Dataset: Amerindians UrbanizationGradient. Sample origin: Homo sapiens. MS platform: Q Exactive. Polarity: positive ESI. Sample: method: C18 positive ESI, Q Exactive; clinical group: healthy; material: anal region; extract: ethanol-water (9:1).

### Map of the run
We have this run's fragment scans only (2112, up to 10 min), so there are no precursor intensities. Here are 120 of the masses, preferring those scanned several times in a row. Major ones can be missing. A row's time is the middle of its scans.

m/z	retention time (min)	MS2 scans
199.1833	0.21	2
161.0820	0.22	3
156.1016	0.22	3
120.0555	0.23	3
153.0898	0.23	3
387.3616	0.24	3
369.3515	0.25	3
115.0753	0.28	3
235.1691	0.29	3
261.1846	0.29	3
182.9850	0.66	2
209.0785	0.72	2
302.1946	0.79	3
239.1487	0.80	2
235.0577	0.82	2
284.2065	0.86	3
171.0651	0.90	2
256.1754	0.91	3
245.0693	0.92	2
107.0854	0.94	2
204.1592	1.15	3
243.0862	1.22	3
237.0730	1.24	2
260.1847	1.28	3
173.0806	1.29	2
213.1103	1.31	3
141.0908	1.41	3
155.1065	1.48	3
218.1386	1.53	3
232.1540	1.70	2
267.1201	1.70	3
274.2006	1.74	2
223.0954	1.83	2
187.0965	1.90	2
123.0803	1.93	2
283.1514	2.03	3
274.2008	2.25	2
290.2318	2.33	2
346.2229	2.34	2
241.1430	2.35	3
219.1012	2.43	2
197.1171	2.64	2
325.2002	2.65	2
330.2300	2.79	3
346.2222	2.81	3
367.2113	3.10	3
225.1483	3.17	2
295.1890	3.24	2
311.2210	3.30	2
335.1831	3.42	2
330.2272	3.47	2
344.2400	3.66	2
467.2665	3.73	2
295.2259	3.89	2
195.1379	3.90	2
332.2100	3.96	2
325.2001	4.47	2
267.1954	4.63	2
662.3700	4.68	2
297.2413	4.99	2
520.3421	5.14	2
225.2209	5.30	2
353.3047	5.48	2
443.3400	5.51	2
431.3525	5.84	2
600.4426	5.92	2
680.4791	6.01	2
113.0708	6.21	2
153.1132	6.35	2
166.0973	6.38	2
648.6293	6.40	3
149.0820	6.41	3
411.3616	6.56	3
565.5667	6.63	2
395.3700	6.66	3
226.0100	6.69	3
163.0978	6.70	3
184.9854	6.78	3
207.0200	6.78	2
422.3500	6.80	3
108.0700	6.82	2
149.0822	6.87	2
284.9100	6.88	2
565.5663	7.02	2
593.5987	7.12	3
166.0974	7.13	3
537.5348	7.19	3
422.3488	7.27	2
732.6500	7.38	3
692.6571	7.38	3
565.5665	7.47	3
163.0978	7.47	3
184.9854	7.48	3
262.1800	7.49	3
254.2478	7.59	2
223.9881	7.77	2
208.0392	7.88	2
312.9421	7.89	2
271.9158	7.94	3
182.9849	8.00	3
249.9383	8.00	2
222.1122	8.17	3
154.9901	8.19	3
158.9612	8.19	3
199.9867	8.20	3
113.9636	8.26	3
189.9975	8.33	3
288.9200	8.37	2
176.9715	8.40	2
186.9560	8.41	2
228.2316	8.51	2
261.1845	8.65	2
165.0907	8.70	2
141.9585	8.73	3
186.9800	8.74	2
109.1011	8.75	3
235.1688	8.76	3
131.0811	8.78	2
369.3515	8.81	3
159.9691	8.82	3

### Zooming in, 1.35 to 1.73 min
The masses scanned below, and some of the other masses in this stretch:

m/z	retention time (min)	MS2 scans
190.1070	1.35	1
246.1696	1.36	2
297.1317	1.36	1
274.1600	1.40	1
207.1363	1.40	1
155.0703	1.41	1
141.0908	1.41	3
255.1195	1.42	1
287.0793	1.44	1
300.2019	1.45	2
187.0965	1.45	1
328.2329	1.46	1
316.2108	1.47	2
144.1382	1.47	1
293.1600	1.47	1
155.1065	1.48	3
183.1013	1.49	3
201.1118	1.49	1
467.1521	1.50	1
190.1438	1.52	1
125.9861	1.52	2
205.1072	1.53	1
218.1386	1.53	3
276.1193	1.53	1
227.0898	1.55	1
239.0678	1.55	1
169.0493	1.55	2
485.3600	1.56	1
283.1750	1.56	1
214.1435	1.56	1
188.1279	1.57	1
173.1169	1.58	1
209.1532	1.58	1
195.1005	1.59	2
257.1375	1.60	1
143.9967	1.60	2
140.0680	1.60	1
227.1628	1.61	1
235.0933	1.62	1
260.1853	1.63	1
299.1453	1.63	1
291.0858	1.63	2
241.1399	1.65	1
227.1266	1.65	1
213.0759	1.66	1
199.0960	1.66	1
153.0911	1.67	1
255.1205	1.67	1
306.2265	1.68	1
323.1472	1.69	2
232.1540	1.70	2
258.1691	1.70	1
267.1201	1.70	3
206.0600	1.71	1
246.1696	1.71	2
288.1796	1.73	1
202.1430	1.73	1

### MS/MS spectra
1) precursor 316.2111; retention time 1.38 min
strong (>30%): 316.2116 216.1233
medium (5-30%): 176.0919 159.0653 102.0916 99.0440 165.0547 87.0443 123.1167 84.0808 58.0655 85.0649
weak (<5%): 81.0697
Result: [M+H]+ of C16H29NO5; best candidate, uncertain: COC(=O)CCC(=O)OCCN1C(C)(C)CC(O)CC1(C)C. Confidence 0.63.
Peak assignments: 58.0655 C3H8N+; 81.0697 C6H9+; 84.0808 C5H10N+; 85.0649 C5H9O+; 87.0443 C4H7O2+; 99.0440 C5H7O2+; 102.0916 C5H12NO+; 123.1167 C9H15+; 159.0653 C7H11O4+; 165.0547 C9H9O3+; 176.0919 C7H14NO4+; 216.1233 C10H18NO4+; 316.2116 C16H30NO5+ precursor
Candidates for C16H29NO5 [M+H]+, with the chance of each: COC(=O)CCC(=O)OCCN1C(C)(C)CC(O)CC1(C)C, p=0.63; C=C(CC(=O)OC)OOCCN1C(C)(C)CC(O)CC1(C)C, p=0.06; COC(=O)CCC(=O)OCCN1C(C)(C)CCC(O)C1(C)C, p=0.03; not listed, p=0.28

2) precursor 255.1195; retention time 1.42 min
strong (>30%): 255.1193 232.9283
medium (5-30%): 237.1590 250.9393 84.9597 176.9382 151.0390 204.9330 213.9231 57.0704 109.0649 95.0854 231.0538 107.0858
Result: Tentative composition C11H20NaO5+.

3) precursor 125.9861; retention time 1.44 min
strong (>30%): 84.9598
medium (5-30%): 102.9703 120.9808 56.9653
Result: Likely calcium adduct ion: CaC3H4NO2+. Confidence 0.65.

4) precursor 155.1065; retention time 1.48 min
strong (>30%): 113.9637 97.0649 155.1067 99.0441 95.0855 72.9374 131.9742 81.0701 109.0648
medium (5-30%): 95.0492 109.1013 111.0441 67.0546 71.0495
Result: Composition C9H15O2+; not identified further. May be an in-source fragment. Confidence 1.00.
Peak assignments: 67.0546 C5H7+; 71.0495 C4H7O+; 81.0701 C6H9+; 95.0492 C6H7O+; 95.0855 C7H11+; 97.0649 C6H9O+; 99.0441 C5H7O2+; 109.0648 C7H9O+; 109.1013 C8H13+; 111.0441 C6H7O2+; 155.1067 C9H15O2+ precursor

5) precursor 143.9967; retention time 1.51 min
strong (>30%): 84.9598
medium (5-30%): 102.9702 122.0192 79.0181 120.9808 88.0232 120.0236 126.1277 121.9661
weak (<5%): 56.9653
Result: Likely inorganic or metal-containing ion. A better scan would help confirm this. Confidence 0.78.

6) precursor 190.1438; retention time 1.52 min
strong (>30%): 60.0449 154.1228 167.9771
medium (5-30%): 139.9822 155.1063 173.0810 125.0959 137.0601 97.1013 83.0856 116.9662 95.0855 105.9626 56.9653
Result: C9H20NO3+; most likely C9H19NO3 as [M+H]+. No structure assigned. Confidence 0.75.
Peak assignments: 60.0449 C2H6NO+; 83.0856 C6H11+; 95.0855 C7H11+; 97.1013 C7H13+; 154.1228 C9H16NO+; 155.1063 C9H15O2+

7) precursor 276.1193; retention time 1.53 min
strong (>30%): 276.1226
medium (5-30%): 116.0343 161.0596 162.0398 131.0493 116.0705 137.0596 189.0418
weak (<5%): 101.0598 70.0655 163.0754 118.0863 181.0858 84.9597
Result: Likely calcium adduct ion: CaC7H23N3O4Na+. Confidence 0.52.

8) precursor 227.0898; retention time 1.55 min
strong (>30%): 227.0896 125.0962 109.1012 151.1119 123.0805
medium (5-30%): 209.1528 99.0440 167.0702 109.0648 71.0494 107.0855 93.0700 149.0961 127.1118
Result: Tentative formulas, best first: C11H15O5+, score 0.60. Top candidate: [M+H]+ of C11H14O5. Under C11H15O5+: assigned ions: 167.0702 C9H11O3+, 149.0961 C10H13O+, 127.1118 C8H15O+, 109.1012 C8H13+, 109.0648 C7H9O+, 107.0855 C8H11+, 99.0440 C5H7O2+, 93.0700 C7H9+, 71.0494 C4H7O+. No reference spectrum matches.

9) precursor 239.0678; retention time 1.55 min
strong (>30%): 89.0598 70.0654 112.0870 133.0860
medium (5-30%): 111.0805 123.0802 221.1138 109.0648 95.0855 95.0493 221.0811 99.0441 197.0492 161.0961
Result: Small ions: 95.0855 C7H11+, 89.0598 C4H9O2+, 70.0654 C4H8N+. Commonly read as 89.0598 (polyethylene glycol unit), 70.0654 (proline immonium), though other structures fit. No confident formula. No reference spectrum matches.

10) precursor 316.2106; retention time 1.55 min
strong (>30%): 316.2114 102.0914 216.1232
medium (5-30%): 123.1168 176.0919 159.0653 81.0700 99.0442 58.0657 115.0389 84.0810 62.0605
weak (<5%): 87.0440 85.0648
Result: [M+H]+ of C16H29NO5; best candidate, uncertain: COC(=O)CCC(=O)OCCN1C(C)(C)CC(O)CC1(C)C. Confidence 0.61. Class: Fatty Acyls.
Peak assignments: 58.0657 C3H8N+; 62.0605 C2H8NO+; 81.0700 C6H9+; 84.0810 C5H10N+; 85.0648 C5H9O+; 87.0440 C4H7O2+; 99.0442 C5H7O2+; 102.0914 C5H12NO+; 115.0389 C5H7O3+; 123.1168 C9H15+; 159.0653 C7H11O4+; 176.0919 C7H14NO4+; 216.1232 C10H18NO4+; 316.2114 C16H30NO5+ precursor
Candidates for C16H29NO5 [M+H]+, with the chance of each: COC(=O)CCC(=O)OCCN1C(C)(C)CC(O)CC1(C)C, p=0.61; C=C(CC(=O)OC)OOCCN1C(C)(C)CC(O)CC1(C)C, p=0.07; COC(=O)CCC(=O)OCCN1C(C)(C)CCC(O)C1(C)C, p=0.05; not listed, p=0.27

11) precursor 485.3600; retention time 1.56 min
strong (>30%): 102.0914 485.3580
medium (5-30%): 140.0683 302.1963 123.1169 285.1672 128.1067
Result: [M+H]+ of C26H48N2O6, probably CC1(C)CC(OC(=O)CCC(=O)OC2CC(C)(C)N(CCO)C(C)(C)C2)CC(C)(C)N1CCO. Confidence 0.71. Class: Piperidines.
Peak assignments: 102.0914 C5H12NO+; 123.1169 C9H15+; 128.1067 C7H14NO+; 302.1963 C15H28NO5+; 485.3580 C26H49N2O6+ precursor
Candidates for C26H48N2O6 [M+H]+, with the chance of each: CC1(C)CC(OC(=O)CCC(=O)OC2CC(C)(C)N(CCO)C(C)(C)C2)CC(C)(C)N1CCO, p=0.71; CCON1C(C)(C)CC(OC(=O)CCC(=O)OC2CC(C)(C)N(OCC)C(C)(C)C2)CC1(C)C, p=0.04; not listed, p=0.25

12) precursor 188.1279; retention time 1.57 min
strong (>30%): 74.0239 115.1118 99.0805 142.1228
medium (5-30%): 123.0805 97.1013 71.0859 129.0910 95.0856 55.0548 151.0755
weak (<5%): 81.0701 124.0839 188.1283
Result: [M+H]+ of C9H17NO3, probably 2-amino-4-oxononanoic acid, CCCCCC(=O)CC(N)C(=O)O. Confidence 0.70. Class: Carboxylic acids and derivatives.
Peak assignments: 55.0548 C4H7+; 71.0859 C5H11+; 74.0239 C2H4NO2+; 81.0701 C6H9+; 95.0856 C7H11+; 97.1013 C7H13+; 99.0805 C6H11O+; 115.1118 C7H15O+; 129.0910 C7H13O2+; 142.1228 C8H16NO+; 188.1283 C9H18NO3+ precursor
Candidates for C9H17NO3 [M+H]+, with the chance of each: 2-amino-4-oxononanoic acid, CCCCCC(=O)CC(N)C(=O)O, p=0.70; not listed, p=0.30

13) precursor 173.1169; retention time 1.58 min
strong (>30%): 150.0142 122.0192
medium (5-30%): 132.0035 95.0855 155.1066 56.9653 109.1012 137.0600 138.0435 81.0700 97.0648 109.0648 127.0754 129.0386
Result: C9H17O3+; most likely C9H16O3 as [M+H]+. No structure assigned. Some main peaks are unassigned, so the spectrum may be mixed.

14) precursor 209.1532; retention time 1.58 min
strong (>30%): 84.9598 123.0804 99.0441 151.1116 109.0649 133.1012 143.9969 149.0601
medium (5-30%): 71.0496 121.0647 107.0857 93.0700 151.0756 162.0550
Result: C13H21O2+; most likely C13H20O2 as [M+H]+. No structure assigned. Confidence 0.78.
Peak assignments: 71.0496 C4H7O+; 93.0700 C7H9+; 99.0441 C5H7O2+; 107.0857 C8H11+; 109.0649 C7H9O+; 121.0647 C8H9O+; 151.0756 C9H11O2+; 151.1116 C10H15O+
Candidates for C13H20O2 [M+H]+, with the chance of each: CC(=O)C=CC12OC1(C)CCCC2(C)C, p=0.10; CC(=O)C=CC1C(C)=CC(O)CC1(C)C, p=0.06; not listed, p=0.84

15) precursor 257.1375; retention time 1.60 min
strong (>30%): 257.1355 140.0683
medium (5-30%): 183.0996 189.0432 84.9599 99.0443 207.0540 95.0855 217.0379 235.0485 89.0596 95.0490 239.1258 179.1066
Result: Neutral losses: C6H10O5 to 95.0855. Small ions: 99.0443 C5H7O2+, 95.0855 C7H11+, 89.0596 C4H9O2+. Commonly read as 89.0596 (polyethylene glycol unit), though other structures fit. No confident formula. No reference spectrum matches.

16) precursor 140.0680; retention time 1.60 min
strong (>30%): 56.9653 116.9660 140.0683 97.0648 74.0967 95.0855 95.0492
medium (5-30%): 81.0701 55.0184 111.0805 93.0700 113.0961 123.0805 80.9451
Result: Tentative composition C5H11NNaO2+. This spectrum alone may not be enough to confirm it. Some main peaks are unassigned, so the spectrum may be mixed.

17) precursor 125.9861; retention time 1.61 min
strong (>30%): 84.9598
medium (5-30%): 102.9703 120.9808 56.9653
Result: Likely calcium adduct ion: CaC3H4NO2+. Confidence 0.65.

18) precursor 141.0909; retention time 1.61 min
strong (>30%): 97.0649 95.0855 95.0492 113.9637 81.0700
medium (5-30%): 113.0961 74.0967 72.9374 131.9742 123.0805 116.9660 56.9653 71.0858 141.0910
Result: C8H13O2+; most likely C8H12O2 as [M+H]+. No structure assigned. Confidence 0.75.
Peak assignments: 71.0858 C5H11+; 81.0700 C6H9+; 95.0492 C6H7O+; 95.0855 C7H11+; 97.0649 C6H9O+; 113.0961 C7H13O+; 141.0910 C8H13O2+ precursor

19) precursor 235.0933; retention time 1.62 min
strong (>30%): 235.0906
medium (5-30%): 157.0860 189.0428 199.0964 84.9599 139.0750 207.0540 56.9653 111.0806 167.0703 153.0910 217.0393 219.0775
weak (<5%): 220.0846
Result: No confident formula. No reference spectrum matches.

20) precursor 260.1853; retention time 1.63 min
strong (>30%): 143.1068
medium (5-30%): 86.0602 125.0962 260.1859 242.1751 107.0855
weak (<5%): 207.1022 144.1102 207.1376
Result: Composition C13H26NO4+; not identified further. Confidence 0.99.
Peak assignments: 107.0855 C8H11+; 143.1068 C8H15O2+; 207.1376 C13H19O2+; 242.1751 C13H24NO3+; 260.1859 C13H26NO4+ precursor

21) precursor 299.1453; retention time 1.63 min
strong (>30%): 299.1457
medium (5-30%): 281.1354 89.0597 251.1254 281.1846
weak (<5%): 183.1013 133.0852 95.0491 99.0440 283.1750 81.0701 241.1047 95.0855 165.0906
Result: C13H24NaO6+; most likely C13H24O6 as [M+Na]+. No structure assigned. Confidence 0.88.
Peak assignments: 81.0701 C6H9+; 89.0597 C4H9O2+; 95.0491 C6H7O+; 95.0855 C7H11+; 99.0440 C5H7O2+; 165.0906 C10H13O2+; 183.1013 C10H15O3+; 241.1047 C10H18NaO5+; 251.1254 C12H20NaO4+; 281.1354 C13H22NaO5+; 299.1457 C13H24NaO6+ precursor

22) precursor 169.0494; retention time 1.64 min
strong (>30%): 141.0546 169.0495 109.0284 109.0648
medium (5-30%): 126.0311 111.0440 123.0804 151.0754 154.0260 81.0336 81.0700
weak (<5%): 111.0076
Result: [M+H]+ of C8H8O4, probably 2,6-Dimethoxyquinone, COC1=CC(=O)C=C(OC)C1=O. Confidence 0.71. Class: Organooxygen compounds.
Peak assignments: 81.0336 C5H5O+; 81.0700 C6H9+; 109.0284 C6H5O2+; 111.0076 C5H3O3+; 111.0440 C6H7O2+; 126.0311 C6H6O3+•; 141.0546 C7H9O3+; 169.0495 C8H9O4+ precursor
Candidates for C8H8O4 [M+H]+, with the chance of each: 2,6-Dimethoxyquinone, COC1=CC(=O)C=C(OC)C1=O, p=0.71; 2,5-Dimethoxy-1,4-benzoquinone, COC1=CC(=O)C(OC)=CC1=O, p=0.08; 3,5-dimethoxycyclohexa-3,5-diene-1,2-dione, COC1=CC(=O)C(=O)C(OC)=C1, p=0.03; 4,5-dimethoxycyclohexa-3,5-diene-1,2-dione, COC1=CC(=O)C(=O)C=C1OC, p=0.03; not listed, p=0.15

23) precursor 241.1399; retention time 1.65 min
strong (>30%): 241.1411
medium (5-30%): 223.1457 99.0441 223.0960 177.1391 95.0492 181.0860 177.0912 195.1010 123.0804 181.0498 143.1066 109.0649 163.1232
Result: No confident formula. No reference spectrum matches.

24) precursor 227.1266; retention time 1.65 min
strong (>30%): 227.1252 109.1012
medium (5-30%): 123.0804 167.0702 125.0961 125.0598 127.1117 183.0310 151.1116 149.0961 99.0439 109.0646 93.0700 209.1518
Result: Tentative formulas, best first: C12H19O4+, score 0.81. Under C12H19O4+: peaks explained: 167.0702 C9H11O3+, 151.1116 C10H15O+, 149.0961 C10H13O+, 127.1117 C8H15O+, 125.0598 C7H9O2+, 109.1012 C8H13+, 109.0646 C7H9O+, 99.0439 C5H7O2+, 93.0700 C7H9+. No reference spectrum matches. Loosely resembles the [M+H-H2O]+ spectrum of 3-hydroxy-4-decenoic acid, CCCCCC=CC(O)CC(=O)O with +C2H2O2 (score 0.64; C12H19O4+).

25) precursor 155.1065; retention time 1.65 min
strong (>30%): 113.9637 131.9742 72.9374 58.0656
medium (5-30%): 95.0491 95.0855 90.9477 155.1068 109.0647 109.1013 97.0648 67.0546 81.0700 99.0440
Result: C9H15O2+; most likely C9H14O2 as [M+H]+. No structure assigned. Some main peaks are unassigned, so the spectrum may be mixed.

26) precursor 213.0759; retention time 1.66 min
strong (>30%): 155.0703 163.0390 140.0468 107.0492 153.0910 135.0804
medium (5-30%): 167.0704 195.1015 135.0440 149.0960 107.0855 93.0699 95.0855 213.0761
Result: [M+H]+ of C10H12O5; best candidate, uncertain: Danielone, COc1cc(C(=O)CO)cc(OC)c1O. Confidence 0.65.
Peak assignments: 93.0699 C7H9+; 95.0855 C7H11+; 107.0492 C7H7O+; 107.0855 C8H11+; 135.0440 C8H7O2+; 135.0804 C9H11O+; 140.0468 C7H8O3+•; 155.0703 C8H11O3+; 163.0390 C9H7O3+; 167.0704 C9H11O3+; 213.0761 C10H13O5+ precursor
Candidates for C10H12O5 [M+H]+, with the chance of each: Danielone, COc1cc(C(=O)CO)cc(OC)c1O, p=0.65; not listed, p=0.35

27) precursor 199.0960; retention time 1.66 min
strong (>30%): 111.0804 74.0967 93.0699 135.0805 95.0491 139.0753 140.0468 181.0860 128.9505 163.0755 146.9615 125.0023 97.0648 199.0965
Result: C10H15O4+; most likely C10H14O4 as [M+H]+. No structure assigned. Confidence 0.87.
Peak assignments: 93.0699 C7H9+; 95.0491 C6H7O+; 97.0648 C6H9O+; 111.0804 C7H11O+; 135.0805 C9H11O+; 139.0753 C8H11O2+; 140.0468 C7H8O3+•; 163.0755 C10H11O2+; 181.0860 C10H13O3+; 199.0965 C10H15O4+ precursor
Candidates for C10H14O4 [M+H]+, with the chance of each: 1-(2-methyl-5-oxooxolan-2-yl)pentane-1,4-dione, CC(=O)CCC(=O)C1(C)CCC(=O)O1, p=0.10; not listed, p=0.90

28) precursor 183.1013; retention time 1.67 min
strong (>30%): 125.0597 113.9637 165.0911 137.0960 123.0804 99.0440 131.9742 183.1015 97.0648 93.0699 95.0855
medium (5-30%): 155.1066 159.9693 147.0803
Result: C10H15O3+; most likely C10H14O3 as [M+H]+. No structure assigned. Confidence 0.84.
Peak assignments: 93.0699 C7H9+; 95.0855 C7H11+; 97.0648 C6H9O+; 99.0440 C5H7O2+; 125.0597 C7H9O2+; 137.0960 C9H13O+; 147.0803 C10H11O+; 155.1066 C9H15O2+; 165.0911 C10H13O2+; 183.1015 C10H15O3+ precursor

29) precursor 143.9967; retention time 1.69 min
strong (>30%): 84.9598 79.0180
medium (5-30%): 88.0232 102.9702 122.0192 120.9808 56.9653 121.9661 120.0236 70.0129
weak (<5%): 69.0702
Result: Likely inorganic or metal-containing ion. A better scan would help confirm this. Confidence 0.78.

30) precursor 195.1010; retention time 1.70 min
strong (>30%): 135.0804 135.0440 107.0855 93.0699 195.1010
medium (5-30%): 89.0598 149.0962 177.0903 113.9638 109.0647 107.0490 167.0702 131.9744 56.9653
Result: C11H15O3+; most likely C11H14O3 as [M+H]+. No structure assigned. Confidence 0.80.
Peak assignments: 93.0699 C7H9+; 107.0490 C7H7O+; 107.0855 C8H11+; 109.0647 C7H9O+; 135.0440 C8H7O2+; 135.0804 C9H11O+; 149.0962 C10H13O+; 167.0702 C9H11O3+; 177.0903 C11H13O2+; 195.1010 C11H15O3+ precursor

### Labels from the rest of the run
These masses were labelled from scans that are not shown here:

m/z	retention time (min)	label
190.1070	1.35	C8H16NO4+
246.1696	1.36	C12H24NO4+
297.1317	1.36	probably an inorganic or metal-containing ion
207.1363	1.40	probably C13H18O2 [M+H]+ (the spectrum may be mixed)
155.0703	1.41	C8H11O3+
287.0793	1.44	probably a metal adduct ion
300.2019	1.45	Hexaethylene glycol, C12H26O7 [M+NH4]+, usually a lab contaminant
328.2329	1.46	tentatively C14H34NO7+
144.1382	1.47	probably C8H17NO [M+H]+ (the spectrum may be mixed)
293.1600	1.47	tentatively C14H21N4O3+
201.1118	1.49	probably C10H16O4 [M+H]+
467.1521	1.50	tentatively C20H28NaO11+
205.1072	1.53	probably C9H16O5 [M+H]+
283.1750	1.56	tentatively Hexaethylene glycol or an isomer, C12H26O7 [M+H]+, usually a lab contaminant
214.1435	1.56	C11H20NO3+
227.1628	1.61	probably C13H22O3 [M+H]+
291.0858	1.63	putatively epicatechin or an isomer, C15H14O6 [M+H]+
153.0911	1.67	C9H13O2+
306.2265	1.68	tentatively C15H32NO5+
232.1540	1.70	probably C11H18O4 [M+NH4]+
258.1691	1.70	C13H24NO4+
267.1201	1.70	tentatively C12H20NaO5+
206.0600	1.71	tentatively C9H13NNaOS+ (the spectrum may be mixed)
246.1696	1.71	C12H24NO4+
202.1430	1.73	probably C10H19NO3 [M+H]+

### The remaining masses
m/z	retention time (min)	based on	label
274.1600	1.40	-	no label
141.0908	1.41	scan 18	probably C8H12O2 [M+H]+
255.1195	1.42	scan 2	tentatively C11H20NaO5+
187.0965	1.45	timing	probably [M+H-H2O]+ of the molecule that gives 205.1072 (C9H16O5)
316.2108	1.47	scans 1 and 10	tentatively COC(=O)CCC(=O)OCCN1C(C)(C)CC(O)CC1(C)C, C16H29NO5 [M+H]+, usually a lab contaminant
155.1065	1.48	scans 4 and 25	probably C9H14O2 [M+H]+ (the spectrum may be mixed)
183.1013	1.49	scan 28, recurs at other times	probably C10H14O3 [M+H]+ (perhaps background, or a peak's tail)
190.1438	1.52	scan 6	probably C9H19NO3 [M+H]+
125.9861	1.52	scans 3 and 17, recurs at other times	probably a calcium adduct ion (perhaps background, or a peak's tail)
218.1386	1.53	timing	probably [M+NH4]+ of the molecule that gives 201.1118 (C10H16O4)
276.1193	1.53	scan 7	probably a calcium adduct ion
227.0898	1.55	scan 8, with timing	probably [M+Na]+ of the molecule that gives 205.1072 (C9H16O5)
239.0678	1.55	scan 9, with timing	probably [M+K]+ of the molecule that gives 201.1118 (C10H16O4)
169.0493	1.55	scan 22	likely 2,6-Dimethoxyquinone, C8H8O4 [M+H]+
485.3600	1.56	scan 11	likely CC1(C)CC(OC(=O)CCC(=O)OC2CC(C)(C)N(CCO)C(C)(C)C2)CC(C)(C)N1CCO, C26H48N2O6 [M+H]+, usually a lab contaminant
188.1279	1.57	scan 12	likely 2-amino-4-oxononanoic acid, C9H17NO3 [M+H]+
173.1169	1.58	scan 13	probably C9H16O3 [M+H]+ (the spectrum may be mixed)
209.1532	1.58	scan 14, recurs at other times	probably C13H20O2 [M+H]+ (perhaps background, or a peak's tail)
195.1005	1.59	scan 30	probably C11H14O3 [M+H]+
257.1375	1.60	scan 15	no label
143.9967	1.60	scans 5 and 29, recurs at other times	probably an inorganic or metal-containing ion (perhaps background, or a peak's tail)
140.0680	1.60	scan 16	tentatively C5H11NNaO2+ (the spectrum may be mixed)
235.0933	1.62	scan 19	no label
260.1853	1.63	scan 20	C13H26NO4+
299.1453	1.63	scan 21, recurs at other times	probably C13H24O6 [M+Na]+ (perhaps background, or a peak's tail)
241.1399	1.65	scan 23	no label
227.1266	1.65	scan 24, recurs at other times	no label (perhaps background, or a peak's tail)
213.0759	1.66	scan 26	tentatively Danielone, C10H12O5 [M+H]+
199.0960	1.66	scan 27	probably C10H14O4 [M+H]+
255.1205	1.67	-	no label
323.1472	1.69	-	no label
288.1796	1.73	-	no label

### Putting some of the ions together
- At 1.49 min, 3 masses probably come from one molecule, C10H16O4: 201.1118 [M+H]+, 218.1386 [M+NH4]+ and 239.0678 [M+K]+.
- At 1.53 min, 3 masses probably come from one molecule, C9H16O5: 205.1072 [M+H]+, 227.0898 [M+Na]+ and 187.0965 [M+H-H2O]+.